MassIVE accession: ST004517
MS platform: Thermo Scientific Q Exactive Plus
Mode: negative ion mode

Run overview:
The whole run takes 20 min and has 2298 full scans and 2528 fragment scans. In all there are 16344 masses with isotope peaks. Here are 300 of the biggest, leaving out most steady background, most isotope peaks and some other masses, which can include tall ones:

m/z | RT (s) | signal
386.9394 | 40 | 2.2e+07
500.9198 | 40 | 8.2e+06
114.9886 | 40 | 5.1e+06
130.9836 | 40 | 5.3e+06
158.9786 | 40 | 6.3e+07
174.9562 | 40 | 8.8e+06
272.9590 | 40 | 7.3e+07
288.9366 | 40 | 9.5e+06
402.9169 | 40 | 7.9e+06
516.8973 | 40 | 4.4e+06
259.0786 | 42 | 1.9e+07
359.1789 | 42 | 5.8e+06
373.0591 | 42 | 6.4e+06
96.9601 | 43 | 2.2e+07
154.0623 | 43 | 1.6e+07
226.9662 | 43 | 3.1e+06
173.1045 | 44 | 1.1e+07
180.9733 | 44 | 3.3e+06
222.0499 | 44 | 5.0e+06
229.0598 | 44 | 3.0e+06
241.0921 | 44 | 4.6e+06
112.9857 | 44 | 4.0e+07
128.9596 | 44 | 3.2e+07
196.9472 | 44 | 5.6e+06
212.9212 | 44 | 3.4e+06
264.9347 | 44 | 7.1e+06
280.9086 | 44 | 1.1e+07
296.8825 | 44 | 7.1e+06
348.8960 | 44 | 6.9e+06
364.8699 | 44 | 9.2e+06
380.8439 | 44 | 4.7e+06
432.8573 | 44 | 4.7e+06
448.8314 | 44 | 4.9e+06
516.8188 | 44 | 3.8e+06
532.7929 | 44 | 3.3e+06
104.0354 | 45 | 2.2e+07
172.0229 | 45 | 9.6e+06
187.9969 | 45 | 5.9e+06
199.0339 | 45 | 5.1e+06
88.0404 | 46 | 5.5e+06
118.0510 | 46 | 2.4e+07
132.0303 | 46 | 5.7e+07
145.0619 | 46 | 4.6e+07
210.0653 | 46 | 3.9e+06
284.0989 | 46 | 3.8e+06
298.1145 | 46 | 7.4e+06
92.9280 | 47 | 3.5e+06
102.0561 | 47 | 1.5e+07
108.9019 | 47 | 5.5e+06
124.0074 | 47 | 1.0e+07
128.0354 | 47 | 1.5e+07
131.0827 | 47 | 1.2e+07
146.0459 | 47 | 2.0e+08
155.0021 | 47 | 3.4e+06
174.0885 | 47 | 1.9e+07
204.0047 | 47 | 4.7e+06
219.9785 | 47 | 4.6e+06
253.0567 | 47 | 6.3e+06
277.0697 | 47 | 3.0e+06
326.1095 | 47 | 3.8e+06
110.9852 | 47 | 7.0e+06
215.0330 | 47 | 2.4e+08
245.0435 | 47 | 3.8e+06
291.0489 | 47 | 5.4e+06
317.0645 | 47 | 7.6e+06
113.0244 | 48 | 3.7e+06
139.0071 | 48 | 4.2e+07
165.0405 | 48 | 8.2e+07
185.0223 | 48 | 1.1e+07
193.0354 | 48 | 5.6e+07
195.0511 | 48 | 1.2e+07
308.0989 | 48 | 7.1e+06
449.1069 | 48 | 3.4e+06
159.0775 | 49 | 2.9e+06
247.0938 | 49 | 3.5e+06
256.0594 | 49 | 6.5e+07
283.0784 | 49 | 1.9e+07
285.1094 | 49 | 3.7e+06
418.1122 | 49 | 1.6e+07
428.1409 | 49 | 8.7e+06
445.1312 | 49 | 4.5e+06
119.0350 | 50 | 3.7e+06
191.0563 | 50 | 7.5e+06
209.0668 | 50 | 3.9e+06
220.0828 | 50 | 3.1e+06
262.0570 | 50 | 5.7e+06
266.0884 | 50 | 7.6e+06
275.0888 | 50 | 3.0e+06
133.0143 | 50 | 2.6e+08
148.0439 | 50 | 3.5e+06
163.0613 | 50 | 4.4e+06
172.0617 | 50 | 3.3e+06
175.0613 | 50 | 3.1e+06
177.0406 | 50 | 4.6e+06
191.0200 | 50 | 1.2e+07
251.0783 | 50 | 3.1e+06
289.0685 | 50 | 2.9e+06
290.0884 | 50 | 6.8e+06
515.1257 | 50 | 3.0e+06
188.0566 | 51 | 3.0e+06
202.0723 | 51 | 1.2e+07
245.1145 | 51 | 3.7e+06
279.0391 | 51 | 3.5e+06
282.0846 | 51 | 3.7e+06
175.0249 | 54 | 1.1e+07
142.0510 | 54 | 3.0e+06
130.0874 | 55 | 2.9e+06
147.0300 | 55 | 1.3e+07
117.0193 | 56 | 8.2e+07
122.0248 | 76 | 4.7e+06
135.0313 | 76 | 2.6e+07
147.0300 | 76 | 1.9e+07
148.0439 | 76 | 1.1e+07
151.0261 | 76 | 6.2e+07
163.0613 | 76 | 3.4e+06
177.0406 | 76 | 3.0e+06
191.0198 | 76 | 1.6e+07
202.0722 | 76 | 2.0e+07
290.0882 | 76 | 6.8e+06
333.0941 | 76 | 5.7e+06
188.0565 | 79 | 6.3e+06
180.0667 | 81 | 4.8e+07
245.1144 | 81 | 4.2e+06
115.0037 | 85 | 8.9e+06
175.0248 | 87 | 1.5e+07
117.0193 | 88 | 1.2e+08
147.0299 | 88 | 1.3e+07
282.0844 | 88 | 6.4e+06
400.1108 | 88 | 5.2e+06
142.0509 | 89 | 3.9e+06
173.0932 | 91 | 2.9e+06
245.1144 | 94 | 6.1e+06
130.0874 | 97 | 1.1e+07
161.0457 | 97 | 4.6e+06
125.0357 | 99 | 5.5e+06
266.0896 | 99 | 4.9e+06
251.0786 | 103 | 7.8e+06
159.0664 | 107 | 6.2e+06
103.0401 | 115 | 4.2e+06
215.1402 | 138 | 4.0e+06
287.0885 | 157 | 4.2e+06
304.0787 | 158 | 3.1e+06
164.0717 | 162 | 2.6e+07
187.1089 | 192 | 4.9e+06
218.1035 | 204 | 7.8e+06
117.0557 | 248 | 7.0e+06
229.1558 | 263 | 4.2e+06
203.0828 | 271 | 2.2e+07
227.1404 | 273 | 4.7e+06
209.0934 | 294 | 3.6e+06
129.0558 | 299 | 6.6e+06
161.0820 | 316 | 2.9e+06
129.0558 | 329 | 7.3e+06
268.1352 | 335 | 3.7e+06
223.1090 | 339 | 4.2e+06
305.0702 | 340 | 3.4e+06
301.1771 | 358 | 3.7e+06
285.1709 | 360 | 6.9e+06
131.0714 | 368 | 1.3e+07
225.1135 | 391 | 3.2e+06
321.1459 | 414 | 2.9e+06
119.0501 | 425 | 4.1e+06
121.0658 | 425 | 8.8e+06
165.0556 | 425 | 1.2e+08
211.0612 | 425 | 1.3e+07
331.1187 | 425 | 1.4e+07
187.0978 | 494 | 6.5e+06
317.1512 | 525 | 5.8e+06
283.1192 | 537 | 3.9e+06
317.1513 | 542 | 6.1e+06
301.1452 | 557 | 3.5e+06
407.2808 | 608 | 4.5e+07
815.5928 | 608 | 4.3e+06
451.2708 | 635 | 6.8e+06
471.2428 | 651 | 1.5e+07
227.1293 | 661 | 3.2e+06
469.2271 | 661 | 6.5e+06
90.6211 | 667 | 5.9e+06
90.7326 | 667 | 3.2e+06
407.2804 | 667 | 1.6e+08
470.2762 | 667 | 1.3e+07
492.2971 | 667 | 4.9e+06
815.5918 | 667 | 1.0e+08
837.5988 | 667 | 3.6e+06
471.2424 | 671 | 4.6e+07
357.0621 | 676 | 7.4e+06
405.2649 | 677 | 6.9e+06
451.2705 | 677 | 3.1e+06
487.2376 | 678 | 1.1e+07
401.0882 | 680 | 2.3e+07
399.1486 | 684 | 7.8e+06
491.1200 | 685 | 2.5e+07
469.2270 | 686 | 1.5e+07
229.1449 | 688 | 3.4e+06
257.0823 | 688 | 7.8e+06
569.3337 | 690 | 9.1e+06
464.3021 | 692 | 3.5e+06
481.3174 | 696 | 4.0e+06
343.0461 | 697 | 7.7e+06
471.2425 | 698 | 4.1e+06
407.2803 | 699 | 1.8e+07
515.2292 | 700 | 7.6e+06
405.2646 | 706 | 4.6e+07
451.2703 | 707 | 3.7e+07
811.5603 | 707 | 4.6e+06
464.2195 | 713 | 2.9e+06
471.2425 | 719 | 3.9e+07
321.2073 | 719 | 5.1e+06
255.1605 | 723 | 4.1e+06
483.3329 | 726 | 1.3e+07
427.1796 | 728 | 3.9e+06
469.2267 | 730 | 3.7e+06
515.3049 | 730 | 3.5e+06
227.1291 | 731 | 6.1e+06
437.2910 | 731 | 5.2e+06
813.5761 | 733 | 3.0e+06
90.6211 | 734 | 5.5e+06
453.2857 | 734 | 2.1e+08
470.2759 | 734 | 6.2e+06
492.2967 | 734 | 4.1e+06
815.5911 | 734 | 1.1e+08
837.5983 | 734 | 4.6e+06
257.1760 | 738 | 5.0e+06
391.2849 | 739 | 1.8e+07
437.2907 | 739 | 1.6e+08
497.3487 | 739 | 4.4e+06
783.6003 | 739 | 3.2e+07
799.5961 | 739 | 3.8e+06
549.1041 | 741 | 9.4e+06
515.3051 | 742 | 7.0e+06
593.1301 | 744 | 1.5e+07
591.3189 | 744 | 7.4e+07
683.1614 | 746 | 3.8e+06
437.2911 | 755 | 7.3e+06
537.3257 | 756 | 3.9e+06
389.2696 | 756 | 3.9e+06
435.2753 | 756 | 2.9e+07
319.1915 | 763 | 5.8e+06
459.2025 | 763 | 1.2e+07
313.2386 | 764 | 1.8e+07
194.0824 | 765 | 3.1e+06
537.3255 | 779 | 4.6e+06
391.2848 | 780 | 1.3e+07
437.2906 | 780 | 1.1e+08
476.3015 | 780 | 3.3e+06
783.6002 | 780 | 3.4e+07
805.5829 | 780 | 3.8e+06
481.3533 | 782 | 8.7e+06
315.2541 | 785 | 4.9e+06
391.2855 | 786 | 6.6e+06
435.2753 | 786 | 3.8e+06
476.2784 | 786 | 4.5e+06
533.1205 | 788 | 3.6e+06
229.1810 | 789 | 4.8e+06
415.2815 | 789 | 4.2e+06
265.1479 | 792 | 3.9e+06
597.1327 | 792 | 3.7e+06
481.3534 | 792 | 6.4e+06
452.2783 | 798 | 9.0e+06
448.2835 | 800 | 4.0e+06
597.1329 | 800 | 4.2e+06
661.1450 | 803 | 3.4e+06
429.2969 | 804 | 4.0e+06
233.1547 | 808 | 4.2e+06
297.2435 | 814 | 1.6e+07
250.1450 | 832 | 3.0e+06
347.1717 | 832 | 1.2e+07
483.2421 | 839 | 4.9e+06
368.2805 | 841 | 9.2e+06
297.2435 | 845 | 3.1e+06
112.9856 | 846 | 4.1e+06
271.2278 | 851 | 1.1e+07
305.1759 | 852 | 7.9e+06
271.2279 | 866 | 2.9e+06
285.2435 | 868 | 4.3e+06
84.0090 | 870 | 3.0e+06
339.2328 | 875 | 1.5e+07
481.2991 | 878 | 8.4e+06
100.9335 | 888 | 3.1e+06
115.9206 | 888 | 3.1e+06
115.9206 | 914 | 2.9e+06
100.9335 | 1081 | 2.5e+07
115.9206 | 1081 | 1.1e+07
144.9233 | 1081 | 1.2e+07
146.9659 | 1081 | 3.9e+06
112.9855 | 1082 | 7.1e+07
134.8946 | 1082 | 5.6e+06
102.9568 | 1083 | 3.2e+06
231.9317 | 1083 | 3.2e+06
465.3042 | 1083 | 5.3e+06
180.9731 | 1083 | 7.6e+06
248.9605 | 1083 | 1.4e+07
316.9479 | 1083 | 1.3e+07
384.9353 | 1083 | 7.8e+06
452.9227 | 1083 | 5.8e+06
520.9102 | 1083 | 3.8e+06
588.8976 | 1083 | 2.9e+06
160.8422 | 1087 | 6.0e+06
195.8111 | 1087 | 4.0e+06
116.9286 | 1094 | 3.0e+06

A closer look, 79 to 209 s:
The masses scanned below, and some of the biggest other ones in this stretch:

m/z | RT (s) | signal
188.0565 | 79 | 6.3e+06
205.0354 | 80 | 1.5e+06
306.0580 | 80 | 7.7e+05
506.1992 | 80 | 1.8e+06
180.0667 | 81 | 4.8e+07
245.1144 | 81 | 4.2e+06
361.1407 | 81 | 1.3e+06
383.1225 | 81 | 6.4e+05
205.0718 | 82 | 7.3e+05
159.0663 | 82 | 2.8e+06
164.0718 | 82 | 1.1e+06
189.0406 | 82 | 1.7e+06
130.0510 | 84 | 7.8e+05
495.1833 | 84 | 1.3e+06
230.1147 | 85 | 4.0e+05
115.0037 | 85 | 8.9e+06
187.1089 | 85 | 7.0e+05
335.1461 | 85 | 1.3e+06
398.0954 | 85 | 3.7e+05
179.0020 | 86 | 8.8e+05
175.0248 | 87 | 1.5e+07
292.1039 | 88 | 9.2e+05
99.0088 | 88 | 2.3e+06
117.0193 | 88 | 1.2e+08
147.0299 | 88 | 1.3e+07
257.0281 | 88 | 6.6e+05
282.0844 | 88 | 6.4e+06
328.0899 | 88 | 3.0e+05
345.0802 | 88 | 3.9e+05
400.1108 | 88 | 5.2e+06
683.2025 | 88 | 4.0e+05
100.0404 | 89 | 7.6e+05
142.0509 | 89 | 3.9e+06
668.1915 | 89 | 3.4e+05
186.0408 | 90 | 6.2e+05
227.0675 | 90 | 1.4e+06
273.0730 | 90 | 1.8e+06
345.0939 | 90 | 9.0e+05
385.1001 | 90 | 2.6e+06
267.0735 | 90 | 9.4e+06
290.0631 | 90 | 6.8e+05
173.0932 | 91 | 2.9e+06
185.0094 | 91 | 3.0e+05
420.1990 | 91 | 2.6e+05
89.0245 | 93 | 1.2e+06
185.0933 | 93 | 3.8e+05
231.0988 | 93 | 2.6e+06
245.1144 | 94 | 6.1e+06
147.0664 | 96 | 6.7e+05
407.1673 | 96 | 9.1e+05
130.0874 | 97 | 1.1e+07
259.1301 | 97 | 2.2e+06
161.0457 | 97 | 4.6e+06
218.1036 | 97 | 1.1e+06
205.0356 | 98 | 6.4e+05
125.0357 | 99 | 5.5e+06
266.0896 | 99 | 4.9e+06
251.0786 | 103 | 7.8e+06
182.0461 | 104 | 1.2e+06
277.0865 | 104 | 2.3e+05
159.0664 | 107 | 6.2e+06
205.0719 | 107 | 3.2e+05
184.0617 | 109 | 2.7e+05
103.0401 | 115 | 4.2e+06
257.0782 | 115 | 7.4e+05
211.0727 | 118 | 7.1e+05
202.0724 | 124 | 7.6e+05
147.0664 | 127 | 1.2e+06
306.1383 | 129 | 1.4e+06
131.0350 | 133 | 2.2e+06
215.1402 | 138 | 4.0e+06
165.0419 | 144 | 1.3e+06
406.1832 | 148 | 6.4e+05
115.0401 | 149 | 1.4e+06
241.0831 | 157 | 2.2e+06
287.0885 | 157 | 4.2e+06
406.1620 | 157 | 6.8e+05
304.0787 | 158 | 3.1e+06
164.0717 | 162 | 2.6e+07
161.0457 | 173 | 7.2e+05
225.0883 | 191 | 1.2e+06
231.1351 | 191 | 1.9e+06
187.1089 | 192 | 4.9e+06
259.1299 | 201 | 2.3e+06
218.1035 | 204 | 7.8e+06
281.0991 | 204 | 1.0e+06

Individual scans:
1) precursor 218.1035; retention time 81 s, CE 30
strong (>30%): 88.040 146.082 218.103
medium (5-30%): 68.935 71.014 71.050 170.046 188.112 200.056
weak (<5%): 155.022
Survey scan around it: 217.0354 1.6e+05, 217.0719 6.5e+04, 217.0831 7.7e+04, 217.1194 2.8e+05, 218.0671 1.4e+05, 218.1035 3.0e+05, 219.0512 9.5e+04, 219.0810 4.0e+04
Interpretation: [M-H]- of C9H17NO5. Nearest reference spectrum pantothenic acid, CC(C)(CO)C(O)C(=O)NCCC(=O)O; the fit is partial, so an isomer is as likely.
Peak formulas, by exact mass:
  m/z 71.014 C3H3O2-
  m/z 71.050 C4H7O-
  m/z 88.040 C3H6NO2-
  m/z 146.082 C6H12NO3- (loss of C3H4O2)
  m/z 218.103 precursor

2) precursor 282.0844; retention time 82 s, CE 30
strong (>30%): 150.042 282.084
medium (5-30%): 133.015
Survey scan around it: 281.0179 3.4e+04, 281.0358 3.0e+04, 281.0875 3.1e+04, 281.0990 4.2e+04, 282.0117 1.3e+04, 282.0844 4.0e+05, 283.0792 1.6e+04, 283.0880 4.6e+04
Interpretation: Level 2: Guanosine | C10H13N5O5 | [M-H]- | Nc1nc(=O)c2ncn(C3OC(CO)C(O)C3O)c2[nH]1.
Peak formulas, by exact mass:
  m/z 150.042 C5H4N5O- (*n1cnc2c(=O)nc(N)[nH]c21)
  m/z 282.084 precursor

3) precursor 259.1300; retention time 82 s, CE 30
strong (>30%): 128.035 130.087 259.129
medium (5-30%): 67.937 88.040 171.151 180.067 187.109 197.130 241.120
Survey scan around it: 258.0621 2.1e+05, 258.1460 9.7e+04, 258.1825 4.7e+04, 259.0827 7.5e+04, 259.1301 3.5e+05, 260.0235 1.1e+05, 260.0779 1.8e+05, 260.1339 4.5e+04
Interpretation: Composition C11H19N2O5-; not identified further. (p = 1.00). Class: Carboxylic acids and derivatives.
Peak formulas, by exact mass:
  m/z 88.040 C3H6NO2-
  m/z 128.035 C5H6NO3-
  m/z 130.087 C6H12NO2-
  m/z 171.151 C9H19N2O- (loss of C2O4)
  m/z 180.067 C9H10NO3-
  m/z 187.109 C8H15N2O3- (loss of C3H4O2)
  m/z 197.130 C10H17N2O2- (loss of CH2O3)
  m/z 241.120 C11H17N2O4- (loss of H2O)
  m/z 259.129 precursor

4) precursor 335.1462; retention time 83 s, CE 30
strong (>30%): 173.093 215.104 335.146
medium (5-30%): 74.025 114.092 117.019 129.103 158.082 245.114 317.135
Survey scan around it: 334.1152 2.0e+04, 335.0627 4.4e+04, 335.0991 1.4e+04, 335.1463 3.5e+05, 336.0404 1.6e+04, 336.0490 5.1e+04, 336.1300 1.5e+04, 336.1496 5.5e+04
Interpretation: Composition C13H23N2O8-; not identified further. (p = 1.00). Class: Carboxylic acids and derivatives.
Peak formulas, by exact mass:
  m/z 74.025 C2H4NO2-
  m/z 114.092 C6H12NO-
  m/z 117.019 C4H5O4-
  m/z 129.103 C6H13N2O-
  m/z 158.082 C7H12NO3-
  m/z 173.093 C7H13N2O3-
  m/z 215.104 C9H15N2O4-
  m/z 245.114 C10H17N2O5- (loss of C3H6O3)
  m/z 317.135 C13H21N2O7- (loss of H2O)
  m/z 335.146 precursor

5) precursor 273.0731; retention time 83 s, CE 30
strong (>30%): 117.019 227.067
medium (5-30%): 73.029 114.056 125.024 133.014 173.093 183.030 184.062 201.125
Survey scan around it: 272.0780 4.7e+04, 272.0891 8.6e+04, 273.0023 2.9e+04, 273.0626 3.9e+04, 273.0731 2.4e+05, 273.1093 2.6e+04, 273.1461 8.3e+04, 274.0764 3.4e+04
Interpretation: Composition C10H13N2O7-; not identified further. (p = 0.98).
Peak formulas, by exact mass:
  m/z 73.029 C3H5O2-
  m/z 114.056 C5H8NO2-
  m/z 117.019 C4H5O4-
  m/z 125.024 C6H5O3-
  m/z 133.014 C4H5O5-
  m/z 173.093 C7H13N2O3- (loss of C3O4)
  m/z 183.030 C8H7O5- (loss of C2H6N2O2)
  m/z 184.062 C8H10NO4- (loss of C2H3NO3)
  m/z 227.067 C9H11N2O5- (loss of CH2O2)

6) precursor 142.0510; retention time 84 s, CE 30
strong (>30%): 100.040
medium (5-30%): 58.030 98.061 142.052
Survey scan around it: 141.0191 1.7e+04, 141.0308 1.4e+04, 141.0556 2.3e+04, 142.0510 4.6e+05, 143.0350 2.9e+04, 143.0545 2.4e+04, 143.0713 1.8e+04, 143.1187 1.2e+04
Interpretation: C6H8NO3-; most likely C6H9NO3 as [M-H]-. No structure assigned. (p = 0.99). Class: Carboxylic acids and derivatives.
Peak formulas, by exact mass:
  m/z 58.030 C2H4NO- (loss of C4H4O2)
  m/z 98.061 C5H8NO- (loss of CO2)
  m/z 100.040 C4H6NO2- (loss of C2H2O)
  m/z 142.052 precursor
Structure candidates for C6H9NO3 [M-H]-, most likely first:
  1-acetylazetidine-2-carboxylic acid, CC(=O)N1CCC1C(=O)O (0.09)
  1-acetamidocyclopropane-1-carboxylic acid, CC(=O)NC1(C(=O)O)CC1 (0.06)
  2-acetamidobut-2-enoic acid, CC=C(NC(C)=O)C(=O)O (0.04)
  not listed (0.81)

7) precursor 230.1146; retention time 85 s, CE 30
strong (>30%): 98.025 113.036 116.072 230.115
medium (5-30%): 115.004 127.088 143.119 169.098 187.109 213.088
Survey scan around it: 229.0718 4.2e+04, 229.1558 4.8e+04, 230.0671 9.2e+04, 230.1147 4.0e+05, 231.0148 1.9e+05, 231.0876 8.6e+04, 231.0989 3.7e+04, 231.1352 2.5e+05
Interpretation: Composition C9H16N3O4-; not identified further. (p = 1.00). Class: Carboxylic acids and derivatives.
Peak formulas, by exact mass:
  m/z 98.025 C4H4NO2-
  m/z 113.036 C4H5N2O2-
  m/z 115.004 C4H3O4-
  m/z 116.072 C5H10NO2-
  m/z 127.088 C6H11N2O-
  m/z 143.119 C7H15N2O- (loss of C2HNO3)
  m/z 169.098 C8H13N2O2- (loss of CH3NO2)
  m/z 187.109 C8H15N2O3- (loss of HNCO)
  m/z 213.088 C9H13N2O4- (loss of NH3)
  m/z 230.115 precursor

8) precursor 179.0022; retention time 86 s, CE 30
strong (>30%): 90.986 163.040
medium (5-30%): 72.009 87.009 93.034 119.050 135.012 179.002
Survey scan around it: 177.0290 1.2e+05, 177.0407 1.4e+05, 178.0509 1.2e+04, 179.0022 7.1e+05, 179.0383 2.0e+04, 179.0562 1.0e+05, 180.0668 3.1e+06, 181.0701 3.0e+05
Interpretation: C5H7O5S-; most likely C5H8O5S as [M-H]-. No structure assigned. (p = 0.99).
Peak formulas, by exact mass:
  m/z 87.009 C3H3O3- (loss of C2H4O2S)
  m/z 90.986 C2H3O2S- (loss of C3H4O3)
  m/z 135.012 C4H7O3S- (loss of CO2)
  m/z 179.002 precursor
Structure candidates for C5H8O5S [M-H]-, most likely first:
  3-(carboxymethylsulfanyl)-2-hydroxypropanoic acid, O=C(O)CSCC(O)C(=O)O (0.44)
  O=C(O)CSC(CO)C(=O)O (in silico) (0.04)
  S-(2-hydroxyacetyl) 2,3-dihydroxypropanethioate, O=C(CO)SC(=O)C(O)CO (0.03)
  not listed (0.49)

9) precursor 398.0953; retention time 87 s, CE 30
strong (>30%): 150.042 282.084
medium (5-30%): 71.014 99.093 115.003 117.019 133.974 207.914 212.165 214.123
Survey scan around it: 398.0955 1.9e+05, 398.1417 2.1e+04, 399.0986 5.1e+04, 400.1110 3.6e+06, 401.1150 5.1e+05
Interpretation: Formula candidates: C14H24NO8S2- 0.12. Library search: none.

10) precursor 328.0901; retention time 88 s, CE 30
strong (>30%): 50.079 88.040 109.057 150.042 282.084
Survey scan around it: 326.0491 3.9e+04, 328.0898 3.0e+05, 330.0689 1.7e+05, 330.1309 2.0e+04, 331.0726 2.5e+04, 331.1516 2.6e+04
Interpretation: Comes out with scan 2, and the two masses fit one molecule, C10H13N5O5, as [M-H]- there and [M+HCOO]- here. That would make the ion C11H14N5O7-.
Peak formulas, by exact mass:
  m/z 88.040 C3H6NO2-
  m/z 150.042 C5H4N5O-
  m/z 282.084 C10H12N5O5- (loss of CH2O2)

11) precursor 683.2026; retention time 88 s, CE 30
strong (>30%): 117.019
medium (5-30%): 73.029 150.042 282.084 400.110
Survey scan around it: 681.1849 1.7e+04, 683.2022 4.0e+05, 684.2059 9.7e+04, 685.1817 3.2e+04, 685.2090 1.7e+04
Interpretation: No formula scored well. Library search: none.

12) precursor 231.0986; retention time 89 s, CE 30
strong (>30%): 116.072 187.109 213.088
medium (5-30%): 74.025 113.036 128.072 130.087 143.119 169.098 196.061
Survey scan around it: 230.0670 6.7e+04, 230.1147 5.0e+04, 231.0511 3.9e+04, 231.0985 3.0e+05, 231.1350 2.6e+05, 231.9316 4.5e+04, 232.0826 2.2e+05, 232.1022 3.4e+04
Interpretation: Composition C9H15N2O5-; not identified further. (p = 1.00). Class: Carboxylic acids and derivatives.
Peak formulas, by exact mass:
  m/z 74.025 C2H4NO2-
  m/z 113.036 C4H5N2O2-
  m/z 116.072 C5H10NO2-
  m/z 128.072 C6H10NO2-
  m/z 130.087 C6H12NO2-
  m/z 143.119 C7H15N2O- (loss of C2O4)
  m/z 169.098 C8H13N2O2- (loss of CH2O3)
  m/z 187.109 C8H15N2O3- (loss of CO2)
  m/z 196.061 C9H10NO4- (loss of H2O + NH3)
  m/z 213.088 C9H13N2O4- (loss of H2O)

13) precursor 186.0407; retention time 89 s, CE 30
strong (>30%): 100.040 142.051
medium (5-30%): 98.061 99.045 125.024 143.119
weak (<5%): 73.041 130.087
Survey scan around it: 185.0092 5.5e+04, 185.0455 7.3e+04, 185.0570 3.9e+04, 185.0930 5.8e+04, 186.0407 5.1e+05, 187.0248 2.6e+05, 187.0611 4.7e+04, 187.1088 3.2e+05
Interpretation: C7H8NO5-; most likely C7H9NO5 as [M-H]-. No structure assigned. (p = 0.98).
Peak formulas, by exact mass:
  m/z 98.061 C5H8NO- (loss of C2O4)
  m/z 99.045 C5H7O2- (loss of C2HNO3)
  m/z 100.040 C4H6NO2- (loss of C3H2O3)
  m/z 125.024 C6H5O3- (loss of CH3NO2)
  m/z 142.051 C6H8NO3- (loss of CO2)
Structure candidates for C7H9NO5 [M-H]-, most likely first:
  2-acetamidopent-2-enedioic acid, CC(=O)NC(=CCC(=O)O)C(=O)O (0.18)
  Macpca, O=C(O)CC(=O)NC1(C(=O)O)CC1 (0.15)
  not listed (0.67)

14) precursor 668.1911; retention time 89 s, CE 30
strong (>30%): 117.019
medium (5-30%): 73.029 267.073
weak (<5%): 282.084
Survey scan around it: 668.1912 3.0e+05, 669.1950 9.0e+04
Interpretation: No formula scored well. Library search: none.

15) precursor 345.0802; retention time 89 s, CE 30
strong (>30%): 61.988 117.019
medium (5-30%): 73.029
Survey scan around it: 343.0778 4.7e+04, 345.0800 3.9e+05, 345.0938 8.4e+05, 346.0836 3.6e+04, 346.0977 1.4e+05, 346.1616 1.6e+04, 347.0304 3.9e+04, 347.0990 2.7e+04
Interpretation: Elutes with scan 2, and together they fit one molecule, C10H13N5O5, as [M-H]- there and [M+NO3]- here. Without that clue: Tentative composition C12H18NaO10-. Another ion of the same compound would help confirm this. Much of the strong signal is not assigned to this ion. The spectrum may be mixed.

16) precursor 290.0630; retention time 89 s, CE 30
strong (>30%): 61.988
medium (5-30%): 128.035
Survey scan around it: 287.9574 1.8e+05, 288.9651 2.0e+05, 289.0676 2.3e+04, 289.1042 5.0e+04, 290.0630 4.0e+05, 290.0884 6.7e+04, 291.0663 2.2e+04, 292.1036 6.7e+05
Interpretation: Appears at about the same time as scan 5, and the two masses fit one molecule, C9H12N2O5, as [M+HCOO]- there and [M+NO3]- here. So this ion is probably C9H12N3O8-.
Peak formulas, by exact mass:
  m/z 128.035 C5H6NO3-

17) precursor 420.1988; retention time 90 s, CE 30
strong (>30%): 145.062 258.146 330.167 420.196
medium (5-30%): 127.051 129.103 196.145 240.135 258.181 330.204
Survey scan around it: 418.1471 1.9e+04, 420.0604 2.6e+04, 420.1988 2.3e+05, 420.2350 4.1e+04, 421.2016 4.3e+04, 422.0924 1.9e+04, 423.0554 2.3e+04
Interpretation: Tentative composition C17H30N3O9-. (p = 0.75).
Peak formulas, by exact mass:
  m/z 127.051 C5H7N2O2-
  m/z 129.103 C6H13N2O-
  m/z 145.062 C5H9N2O3-
  m/z 196.145 C10H18N3O-
  m/z 240.135 C11H18N3O3-
  m/z 258.146 C11H20N3O4-
  m/z 330.167 C14H24N3O6- (loss of C3H6O3)
  m/z 330.204 C15H28N3O5- (loss of C2H2O4)
  m/z 420.196 precursor

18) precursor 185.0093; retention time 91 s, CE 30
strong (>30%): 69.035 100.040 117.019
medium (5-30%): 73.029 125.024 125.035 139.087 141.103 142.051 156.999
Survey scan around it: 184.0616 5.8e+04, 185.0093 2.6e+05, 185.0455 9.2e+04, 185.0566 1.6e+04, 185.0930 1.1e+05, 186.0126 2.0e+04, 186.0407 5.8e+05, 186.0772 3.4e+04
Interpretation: Composition C7H5O6-; not identified further. A better scan would help confirm this. (p = 0.98) The spectrum may be mixed.
Peak formulas, by exact mass:
  m/z 69.035 C4H5O-

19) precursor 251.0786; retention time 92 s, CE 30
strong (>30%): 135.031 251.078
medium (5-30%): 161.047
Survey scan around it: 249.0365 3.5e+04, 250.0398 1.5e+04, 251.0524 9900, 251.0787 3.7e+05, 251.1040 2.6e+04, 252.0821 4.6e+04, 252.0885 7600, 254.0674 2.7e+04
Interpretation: Composition C10H11N4O4-; not identified further. (p = 1.00). Class: Purine nucleosides.
Peak formulas, by exact mass:
  m/z 135.031 C5H3N4O-
  m/z 161.047 C7H5N4O- (loss of C3H6O3)
  m/z 251.078 precursor

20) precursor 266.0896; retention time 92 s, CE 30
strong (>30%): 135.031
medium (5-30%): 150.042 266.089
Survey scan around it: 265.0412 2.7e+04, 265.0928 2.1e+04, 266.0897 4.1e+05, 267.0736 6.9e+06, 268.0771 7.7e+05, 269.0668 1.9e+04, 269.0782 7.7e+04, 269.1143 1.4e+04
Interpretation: Tentative composition C10H12N5O4-. (p = 0.84).
Peak formulas, by exact mass:
  m/z 135.031 C5H3N4O-
  m/z 150.042 C5H4N5O-
  m/z 266.089 precursor

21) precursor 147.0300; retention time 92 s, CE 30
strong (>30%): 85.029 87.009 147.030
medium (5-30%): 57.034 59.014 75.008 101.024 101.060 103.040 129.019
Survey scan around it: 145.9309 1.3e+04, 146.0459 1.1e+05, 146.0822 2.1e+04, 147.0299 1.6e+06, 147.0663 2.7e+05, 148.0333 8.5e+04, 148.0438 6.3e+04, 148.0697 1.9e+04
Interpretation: Composition C5H7O5-; not identified further. (p = 1.00).
Peak formulas, by exact mass:
  m/z 57.034 C3H5O- (loss of C2H2O4)
  m/z 59.014 C2H3O2- (loss of C3H4O3)
  m/z 75.008 C2H3O3- (loss of C3H4O2)
  m/z 85.029 C4H5O2- (loss of CH2O3)
  m/z 87.009 C3H3O3- (loss of C2H4O2)
  m/z 101.024 C4H5O3- (loss of CH2O2)
  m/z 103.040 C4H7O3- (loss of CO2)
  m/z 129.019 C5H5O4- (loss of H2O)
  m/z 147.030 precursor

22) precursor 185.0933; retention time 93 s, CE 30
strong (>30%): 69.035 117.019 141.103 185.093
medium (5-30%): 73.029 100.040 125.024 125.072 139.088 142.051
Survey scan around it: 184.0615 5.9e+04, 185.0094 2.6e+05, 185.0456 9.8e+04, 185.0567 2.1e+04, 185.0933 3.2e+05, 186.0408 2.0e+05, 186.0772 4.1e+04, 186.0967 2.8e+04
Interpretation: Composition C8H13N2O3-; not identified further. (p = 0.99).
Peak formulas, by exact mass:
  m/z 69.035 C4H5O-
  m/z 73.029 C3H5O2-
  m/z 100.040 C4H6NO2- (loss of C4H7NO)
  m/z 125.024 C6H5O3- (loss of C2H8N2)
  m/z 125.072 C6H9N2O- (loss of C2H4O2)
  m/z 139.088 C7H11N2O- (loss of CH2O2)
  m/z 141.103 C7H13N2O- (loss of CO2)
  m/z 142.051 C6H8NO3- (loss of C2H5N)
  m/z 185.093 precursor

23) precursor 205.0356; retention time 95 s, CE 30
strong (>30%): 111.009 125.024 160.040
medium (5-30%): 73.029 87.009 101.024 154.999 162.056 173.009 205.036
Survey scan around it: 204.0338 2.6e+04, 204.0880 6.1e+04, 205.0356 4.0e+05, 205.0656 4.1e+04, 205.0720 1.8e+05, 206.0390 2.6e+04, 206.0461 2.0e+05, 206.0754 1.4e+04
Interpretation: Composition C7H9O7-; not identified further. (p = 1.00).
Peak formulas, by exact mass:
  m/z 73.029 C3H5O2-
  m/z 87.009 C3H3O3-
  m/z 101.024 C4H5O3-
  m/z 111.009 C5H3O3- (loss of C2H6O4)
  m/z 125.024 C6H5O3- (loss of CH4O4)
  m/z 173.009 C6H5O6- (loss of CH4O)
  m/z 205.036 precursor

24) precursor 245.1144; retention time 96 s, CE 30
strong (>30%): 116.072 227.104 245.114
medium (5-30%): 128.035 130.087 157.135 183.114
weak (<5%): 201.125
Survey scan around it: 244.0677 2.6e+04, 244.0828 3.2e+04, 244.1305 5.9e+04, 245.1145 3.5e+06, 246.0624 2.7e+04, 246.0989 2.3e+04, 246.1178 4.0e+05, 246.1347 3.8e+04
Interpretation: Tentative: Val-Glu (C10H18N2O5, [M-H]-), CC(C)C(N)C(=O)NC(CCC(=O)O)C(=O)O, or a close isomer.
Peak formulas, by exact mass:
  m/z 116.072 C5H10NO2-
  m/z 128.035 C5H6NO3-
  m/z 157.135 C8H17N2O- (loss of C2O4)
  m/z 183.114 C9H15N2O2- (loss of CH2O3)
  m/z 201.125 C9H17N2O3- (loss of CO2)
  m/z 227.104 C10H15N2O4- (loss of H2O)
  m/z 245.114 precursor

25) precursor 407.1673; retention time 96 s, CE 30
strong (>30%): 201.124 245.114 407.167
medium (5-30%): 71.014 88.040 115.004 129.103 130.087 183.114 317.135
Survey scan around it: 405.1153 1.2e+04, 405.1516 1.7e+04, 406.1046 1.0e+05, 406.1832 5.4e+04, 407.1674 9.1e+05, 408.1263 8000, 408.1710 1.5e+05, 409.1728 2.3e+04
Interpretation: Composition C16H27N2O10-; not identified further. (p = 1.00). Class: Carboxylic acids and derivatives.
Peak formulas, by exact mass:
  m/z 71.014 C3H3O2-
  m/z 88.040 C3H6NO2-
  m/z 115.004 C4H3O4-
  m/z 129.103 C6H13N2O-
  m/z 130.087 C6H12NO2-
  m/z 183.114 C9H15N2O2-
  m/z 201.124 C9H17N2O3-
  m/z 245.114 C10H17N2O5-
  m/z 317.135 C13H21N2O7- (loss of C3H6O3)
  m/z 407.167 precursor

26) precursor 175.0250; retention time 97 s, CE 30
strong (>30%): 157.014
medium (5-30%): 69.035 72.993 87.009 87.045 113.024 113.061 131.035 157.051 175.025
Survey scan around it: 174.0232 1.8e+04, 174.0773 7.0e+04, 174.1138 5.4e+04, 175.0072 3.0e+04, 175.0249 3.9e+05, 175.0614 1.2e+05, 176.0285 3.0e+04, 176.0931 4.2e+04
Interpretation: Tricarballylic acid, C6H8O6, [M-H]-, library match (level 2). SMILES O=C(O)CC(CC(=O)O)C(=O)O.
Peak formulas, by exact mass:
  m/z 69.035 C4H5O-
  m/z 87.045 C4H7O2- (loss of C2O4)
  m/z 113.024 C5H5O3- (loss of CH2O3)
  m/z 131.035 C5H7O4- (loss of CO2)
  m/z 157.014 C6H5O5- (loss of H2O)
  m/z 175.025 precursor

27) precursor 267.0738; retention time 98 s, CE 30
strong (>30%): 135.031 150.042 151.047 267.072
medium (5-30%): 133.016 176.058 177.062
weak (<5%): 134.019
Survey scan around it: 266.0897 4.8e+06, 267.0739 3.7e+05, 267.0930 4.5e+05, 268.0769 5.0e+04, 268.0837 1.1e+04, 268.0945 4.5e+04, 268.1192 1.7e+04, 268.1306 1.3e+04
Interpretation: Composition C10H11N4O5-; not identified further. (p = 1.00).
Peak formulas, by exact mass:
  m/z 135.031 C5H3N4O-
  m/z 267.072 precursor

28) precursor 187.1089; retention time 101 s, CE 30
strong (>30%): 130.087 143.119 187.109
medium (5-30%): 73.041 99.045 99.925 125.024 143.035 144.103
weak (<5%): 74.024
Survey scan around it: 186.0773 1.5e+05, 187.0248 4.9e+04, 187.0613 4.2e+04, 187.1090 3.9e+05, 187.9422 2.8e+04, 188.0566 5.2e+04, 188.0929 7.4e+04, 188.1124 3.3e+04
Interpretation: C8H15N2O3-; most likely C8H16N2O3 as [M-H]-. No structure assigned. (p = 1.00). Class: Carboxylic acids and derivatives.
Peak formulas, by exact mass:
  m/z 73.041 C2H5N2O-
  m/z 74.024 C2H4NO2-
  m/z 99.045 C5H7O2- (loss of C3H8N2O)
  m/z 130.087 C6H12NO2- (loss of C2H3NO)
  m/z 143.119 C7H15N2O- (loss of CO2)
  m/z 144.103 C7H14NO2- (loss of HNCO)
  m/z 187.109 precursor
Structure candidates for C8H16N2O3 [M-H]-, most likely first:
  Gly-Leu, CC(C)CC(NC(=O)CN)C(=O)O (0.11)
  Gly-Ile, CCC(C)C(NC(=O)CN)C(=O)O (0.09)
  not listed (0.80)

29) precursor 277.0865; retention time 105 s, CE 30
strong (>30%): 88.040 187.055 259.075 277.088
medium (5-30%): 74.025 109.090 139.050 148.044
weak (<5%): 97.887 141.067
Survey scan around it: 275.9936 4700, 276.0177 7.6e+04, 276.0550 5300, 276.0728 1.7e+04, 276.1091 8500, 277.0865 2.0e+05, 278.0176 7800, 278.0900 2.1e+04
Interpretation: C10H17N2O5S-; most likely C10H18N2O5S as [M-H]-. No structure assigned. (p = 0.99).
Peak formulas, by exact mass:
  m/z 74.025 C2H4NO2-
  m/z 88.040 C3H6NO2-
  m/z 139.050 C6H7N2O2-
  m/z 141.067 C6H9N2O2-
  m/z 148.044 C5H10NO2S-
  m/z 187.055 C7H11N2O2S- (loss of C3H6O3)
  m/z 259.075 C10H15N2O4S- (loss of H2O)
  m/z 277.088 precursor

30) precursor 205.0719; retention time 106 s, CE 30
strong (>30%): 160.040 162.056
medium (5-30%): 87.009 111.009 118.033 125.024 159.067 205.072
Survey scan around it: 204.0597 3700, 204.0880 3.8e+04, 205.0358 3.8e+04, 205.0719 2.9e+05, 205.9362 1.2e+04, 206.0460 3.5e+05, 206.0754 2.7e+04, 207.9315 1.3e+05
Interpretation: Tentative composition C8H13O6-. Much of the strong signal is not assigned to this ion.

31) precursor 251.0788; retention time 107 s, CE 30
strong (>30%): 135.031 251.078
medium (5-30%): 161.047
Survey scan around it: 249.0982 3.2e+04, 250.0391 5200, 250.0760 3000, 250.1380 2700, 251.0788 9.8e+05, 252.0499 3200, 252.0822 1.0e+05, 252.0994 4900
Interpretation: Composition C10H11N4O4-; not identified further. (p = 1.00).
Peak formulas, by exact mass:
  m/z 135.031 C5H3N4O-
  m/z 161.047 C7H5N4O- (loss of C3H6O3)
  m/z 251.078 precursor

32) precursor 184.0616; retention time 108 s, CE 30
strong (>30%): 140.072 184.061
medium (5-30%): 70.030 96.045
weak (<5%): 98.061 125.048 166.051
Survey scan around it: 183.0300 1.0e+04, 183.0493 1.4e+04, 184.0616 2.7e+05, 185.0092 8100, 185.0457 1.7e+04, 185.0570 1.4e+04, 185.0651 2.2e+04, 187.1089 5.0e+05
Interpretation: C8H10NO4-; most likely C8H11NO4 as [M-H]-. No structure assigned. (p = 0.98).
Peak formulas, by exact mass:
  m/z 70.030 C3H4NO-
  m/z 96.045 C5H6NO- (loss of C3H4O3)
  m/z 98.061 C5H8NO- (loss of C3H2O3)
  m/z 140.072 C7H10NO2- (loss of CO2)
  m/z 166.051 C8H8NO3- (loss of H2O)
  m/z 184.061 precursor

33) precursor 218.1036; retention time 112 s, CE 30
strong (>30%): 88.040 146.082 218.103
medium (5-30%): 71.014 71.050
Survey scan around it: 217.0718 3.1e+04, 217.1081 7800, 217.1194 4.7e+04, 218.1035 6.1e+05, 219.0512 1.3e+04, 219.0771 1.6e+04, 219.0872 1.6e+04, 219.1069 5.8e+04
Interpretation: Putatively pantothenic acid (C9H17NO5, [M-H]-): CC(C)(CO)C(O)C(=O)NCCC(=O)O. (Organic oxygen compounds / Organooxygen compounds).
Peak formulas, by exact mass:
  m/z 71.014 C3H3O2-
  m/z 71.050 C4H7O- (*C(C)(C)CO)
  m/z 88.040 C3H6NO2-
  m/z 146.082 C6H12NO3- (*NC(=O)C(O)C(C)(C)CO)
  m/z 218.103 precursor

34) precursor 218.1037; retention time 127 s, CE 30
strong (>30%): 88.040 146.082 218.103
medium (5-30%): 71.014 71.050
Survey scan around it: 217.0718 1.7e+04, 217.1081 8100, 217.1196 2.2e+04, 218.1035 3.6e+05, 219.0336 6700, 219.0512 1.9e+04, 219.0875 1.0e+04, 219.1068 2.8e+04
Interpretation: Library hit: pantothenic acid; C9H17NO5; [M-H]-; OC(=O)CCNC(=O)C(O)C(C)(C)CO. Stereochemistry is not determined. Class: Organic oxygen compounds / Organooxygen compounds.
Peak formulas, by exact mass:
  m/z 71.014 C3H3O2-
  m/z 71.050 C4H7O- (*C(C)(C)CO)
  m/z 88.040 C3H6NO2-
  m/z 146.082 C6H12NO3- (*NC(=O)C(O)C(C)(C)CO)
  m/z 218.103 precursor

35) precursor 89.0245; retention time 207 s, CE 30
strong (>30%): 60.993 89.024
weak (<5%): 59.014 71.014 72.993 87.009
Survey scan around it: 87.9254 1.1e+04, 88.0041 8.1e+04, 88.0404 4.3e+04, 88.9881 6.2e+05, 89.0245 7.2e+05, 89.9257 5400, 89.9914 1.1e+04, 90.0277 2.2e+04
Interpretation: [M-H]- of C3H6O3; probably Dihydroxyacetone, O=C(CO)CO or a near isomer. (p = 0.72).
Peak formulas, by exact mass:
  m/z 59.014 C2H3O2- (loss of CH2O)
  m/z 60.993 CHO3- (loss of C2H4)
  m/z 71.014 C3H3O2- (loss of H2O)
  m/z 72.993 C2HO3- (loss of CH4)
  m/z 89.024 precursor
Structure candidates for C3H6O3 [M-H]-, most likely first:
  Dihydroxyacetone, O=C(CO)CO (0.35)
  Lactic acid, CC(O)C(=O)O (0.15)
  3-hydroxypropionic acid, O=C(O)CCO (0.07)
  not listed (0.43)

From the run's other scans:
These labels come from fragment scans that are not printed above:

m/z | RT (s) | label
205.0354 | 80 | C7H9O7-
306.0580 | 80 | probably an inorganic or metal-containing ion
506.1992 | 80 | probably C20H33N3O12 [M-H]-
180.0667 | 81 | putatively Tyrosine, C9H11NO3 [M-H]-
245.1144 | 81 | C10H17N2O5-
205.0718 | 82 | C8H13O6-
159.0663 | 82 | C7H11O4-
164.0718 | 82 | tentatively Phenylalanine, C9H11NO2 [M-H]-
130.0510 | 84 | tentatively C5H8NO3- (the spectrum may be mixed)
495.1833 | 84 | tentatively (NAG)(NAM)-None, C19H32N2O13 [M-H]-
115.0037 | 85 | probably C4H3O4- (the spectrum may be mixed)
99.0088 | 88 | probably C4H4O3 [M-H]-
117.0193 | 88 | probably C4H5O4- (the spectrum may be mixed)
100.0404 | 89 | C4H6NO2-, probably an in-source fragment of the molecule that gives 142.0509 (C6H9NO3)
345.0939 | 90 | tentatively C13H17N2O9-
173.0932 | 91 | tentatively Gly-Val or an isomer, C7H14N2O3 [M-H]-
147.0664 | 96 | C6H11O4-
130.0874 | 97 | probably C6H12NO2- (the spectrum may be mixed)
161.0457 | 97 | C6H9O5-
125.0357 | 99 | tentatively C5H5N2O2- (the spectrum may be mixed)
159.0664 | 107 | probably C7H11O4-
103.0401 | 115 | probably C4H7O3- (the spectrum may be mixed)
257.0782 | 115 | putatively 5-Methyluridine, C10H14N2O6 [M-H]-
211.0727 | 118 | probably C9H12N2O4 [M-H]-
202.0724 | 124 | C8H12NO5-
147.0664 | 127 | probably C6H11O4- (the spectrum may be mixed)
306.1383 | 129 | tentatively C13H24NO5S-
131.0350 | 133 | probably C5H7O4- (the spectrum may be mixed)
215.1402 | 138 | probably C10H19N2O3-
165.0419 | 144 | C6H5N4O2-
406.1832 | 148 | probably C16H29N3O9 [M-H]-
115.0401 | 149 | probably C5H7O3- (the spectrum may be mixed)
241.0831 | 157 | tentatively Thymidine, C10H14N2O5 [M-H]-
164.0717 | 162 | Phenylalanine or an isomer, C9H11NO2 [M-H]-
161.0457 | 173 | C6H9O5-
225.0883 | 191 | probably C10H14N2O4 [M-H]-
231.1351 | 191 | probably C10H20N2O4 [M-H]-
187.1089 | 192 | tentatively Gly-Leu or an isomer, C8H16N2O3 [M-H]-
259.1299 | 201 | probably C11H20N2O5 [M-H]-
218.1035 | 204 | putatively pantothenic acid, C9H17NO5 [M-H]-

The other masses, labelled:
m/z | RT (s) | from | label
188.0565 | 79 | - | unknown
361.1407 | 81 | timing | probably [2M-H]- of the molecule that gives 180.0667 (putatively Tyrosine)
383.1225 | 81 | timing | probably [2M+Na-2H]- of the molecule that gives 180.0667 (putatively Tyrosine)
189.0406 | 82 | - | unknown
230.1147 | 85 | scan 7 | C9H16N3O4-
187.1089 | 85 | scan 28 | probably C8H16N2O3 [M-H]-
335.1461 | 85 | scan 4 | C13H23N2O8-
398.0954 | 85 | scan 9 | unknown
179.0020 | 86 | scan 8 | probably C5H8O5S [M-H]-
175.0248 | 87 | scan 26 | putatively Tricarballylic acid, C6H8O6 [M-H]-
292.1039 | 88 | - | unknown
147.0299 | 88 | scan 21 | C5H7O5-
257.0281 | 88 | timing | probably [M-H+CH3COONa]- of the molecule that gives 175.0248 (putatively Tricarballylic acid)
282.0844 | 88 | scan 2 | putatively Guanosine, C10H13N5O5 [M-H]-
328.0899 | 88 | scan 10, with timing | probably [M+HCOO]- of the molecule that gives 282.0844 (putatively Guanosine)
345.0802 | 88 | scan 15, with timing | tentatively C12H18NaO10- (the spectrum may be mixed), though it may just be [M+NO3]- of the molecule that gives 282.0844 (putatively Guanosine)
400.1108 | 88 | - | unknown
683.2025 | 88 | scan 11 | unknown
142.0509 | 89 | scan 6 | probably C6H9NO3 [M-H]-
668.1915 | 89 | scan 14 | unknown
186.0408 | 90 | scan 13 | probably C7H9NO5 [M-H]-
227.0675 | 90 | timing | probably [M-H]- of the molecule that gives 273.0730 (C9H12N2O5)
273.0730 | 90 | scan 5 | C10H13N2O7-, which with 227.0675 and 290.0631 fits [M+HCOO]- of C9H12N2O5
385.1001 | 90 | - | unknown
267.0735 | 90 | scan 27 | C10H11N4O5-
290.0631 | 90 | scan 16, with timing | probably [M+NO3]- of the molecule that gives 273.0730 (C9H12N2O5)
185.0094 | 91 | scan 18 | probably C7H5O6- (the spectrum may be mixed)
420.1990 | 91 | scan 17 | tentatively C17H30N3O9-
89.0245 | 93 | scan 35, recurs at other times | likely Dihydroxyacetone or an isomer, C3H6O3 [M-H]- (perhaps background, or a peak's tail)
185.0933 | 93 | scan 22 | C8H13N2O3-
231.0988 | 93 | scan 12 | C9H15N2O5-
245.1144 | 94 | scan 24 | tentatively Val-Glu or an isomer, C10H18N2O5 [M-H]-
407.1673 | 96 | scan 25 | C16H27N2O10-
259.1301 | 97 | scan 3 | C11H19N2O5-
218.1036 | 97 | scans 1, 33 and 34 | putatively pantothenic acid, C9H17NO5 [M-H]-
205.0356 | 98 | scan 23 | C7H9O7-
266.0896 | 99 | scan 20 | tentatively C10H12N5O4-
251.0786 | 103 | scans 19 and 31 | C10H11N4O4-
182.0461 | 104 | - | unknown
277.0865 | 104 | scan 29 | probably C10H18N2O5S [M-H]-
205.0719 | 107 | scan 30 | tentatively C8H13O6- (the spectrum may be mixed)
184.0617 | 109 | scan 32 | probably C8H11NO4 [M-H]-
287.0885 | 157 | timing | probably [M+HCOO]- of the molecule that gives 241.0831 (tentatively Thymidine)
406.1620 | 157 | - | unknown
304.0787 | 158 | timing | probably [M+NO3]- of the molecule that gives 241.0831 (tentatively Thymidine)
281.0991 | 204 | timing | probably [M+NO3]- of the molecule that gives 218.1035 (putatively pantothenic acid)

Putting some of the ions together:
- At 81 s, 3 masses probably come from one molecule, putatively Tyrosine (C9H11NO3): 180.0667 [M-H]-, 361.1407 [2M-H]- and 383.1225 [2M+Na-2H]-.
- At 87 s, 2 masses probably come from one molecule, putatively Tricarballylic acid (C6H8O6): 175.0248 [M-H]- and 257.0281 [M-H+CH3COONa]-.
- At 88 s, 2 masses probably come from one molecule, putatively Guanosine (C10H13N5O5): 282.0844 [M-H]- and 328.0899 [M+HCOO]-.
- At 89 s, 2 masses probably come from one molecule, C6H9NO3: 142.0509 [M-H]- and 100.0404 fragment.
- At 90 s, 3 masses probably come from one molecule, C9H12N2O5: 273.0730 [M+HCOO]-, 227.0675 [M-H]- and 290.0631 [M+NO3]-.
- At 157 s, 3 masses probably come from one molecule, tentatively Thymidine (C10H14N2O5): 241.0831 [M-H]-, 287.0885 [M+HCOO]- and 304.0787 [M+NO3]-.
- At 204 s, 2 masses probably come from one molecule, putatively pantothenic acid (C9H17NO5): 218.1035 [M-H]- and 281.0991 [M+NO3]-.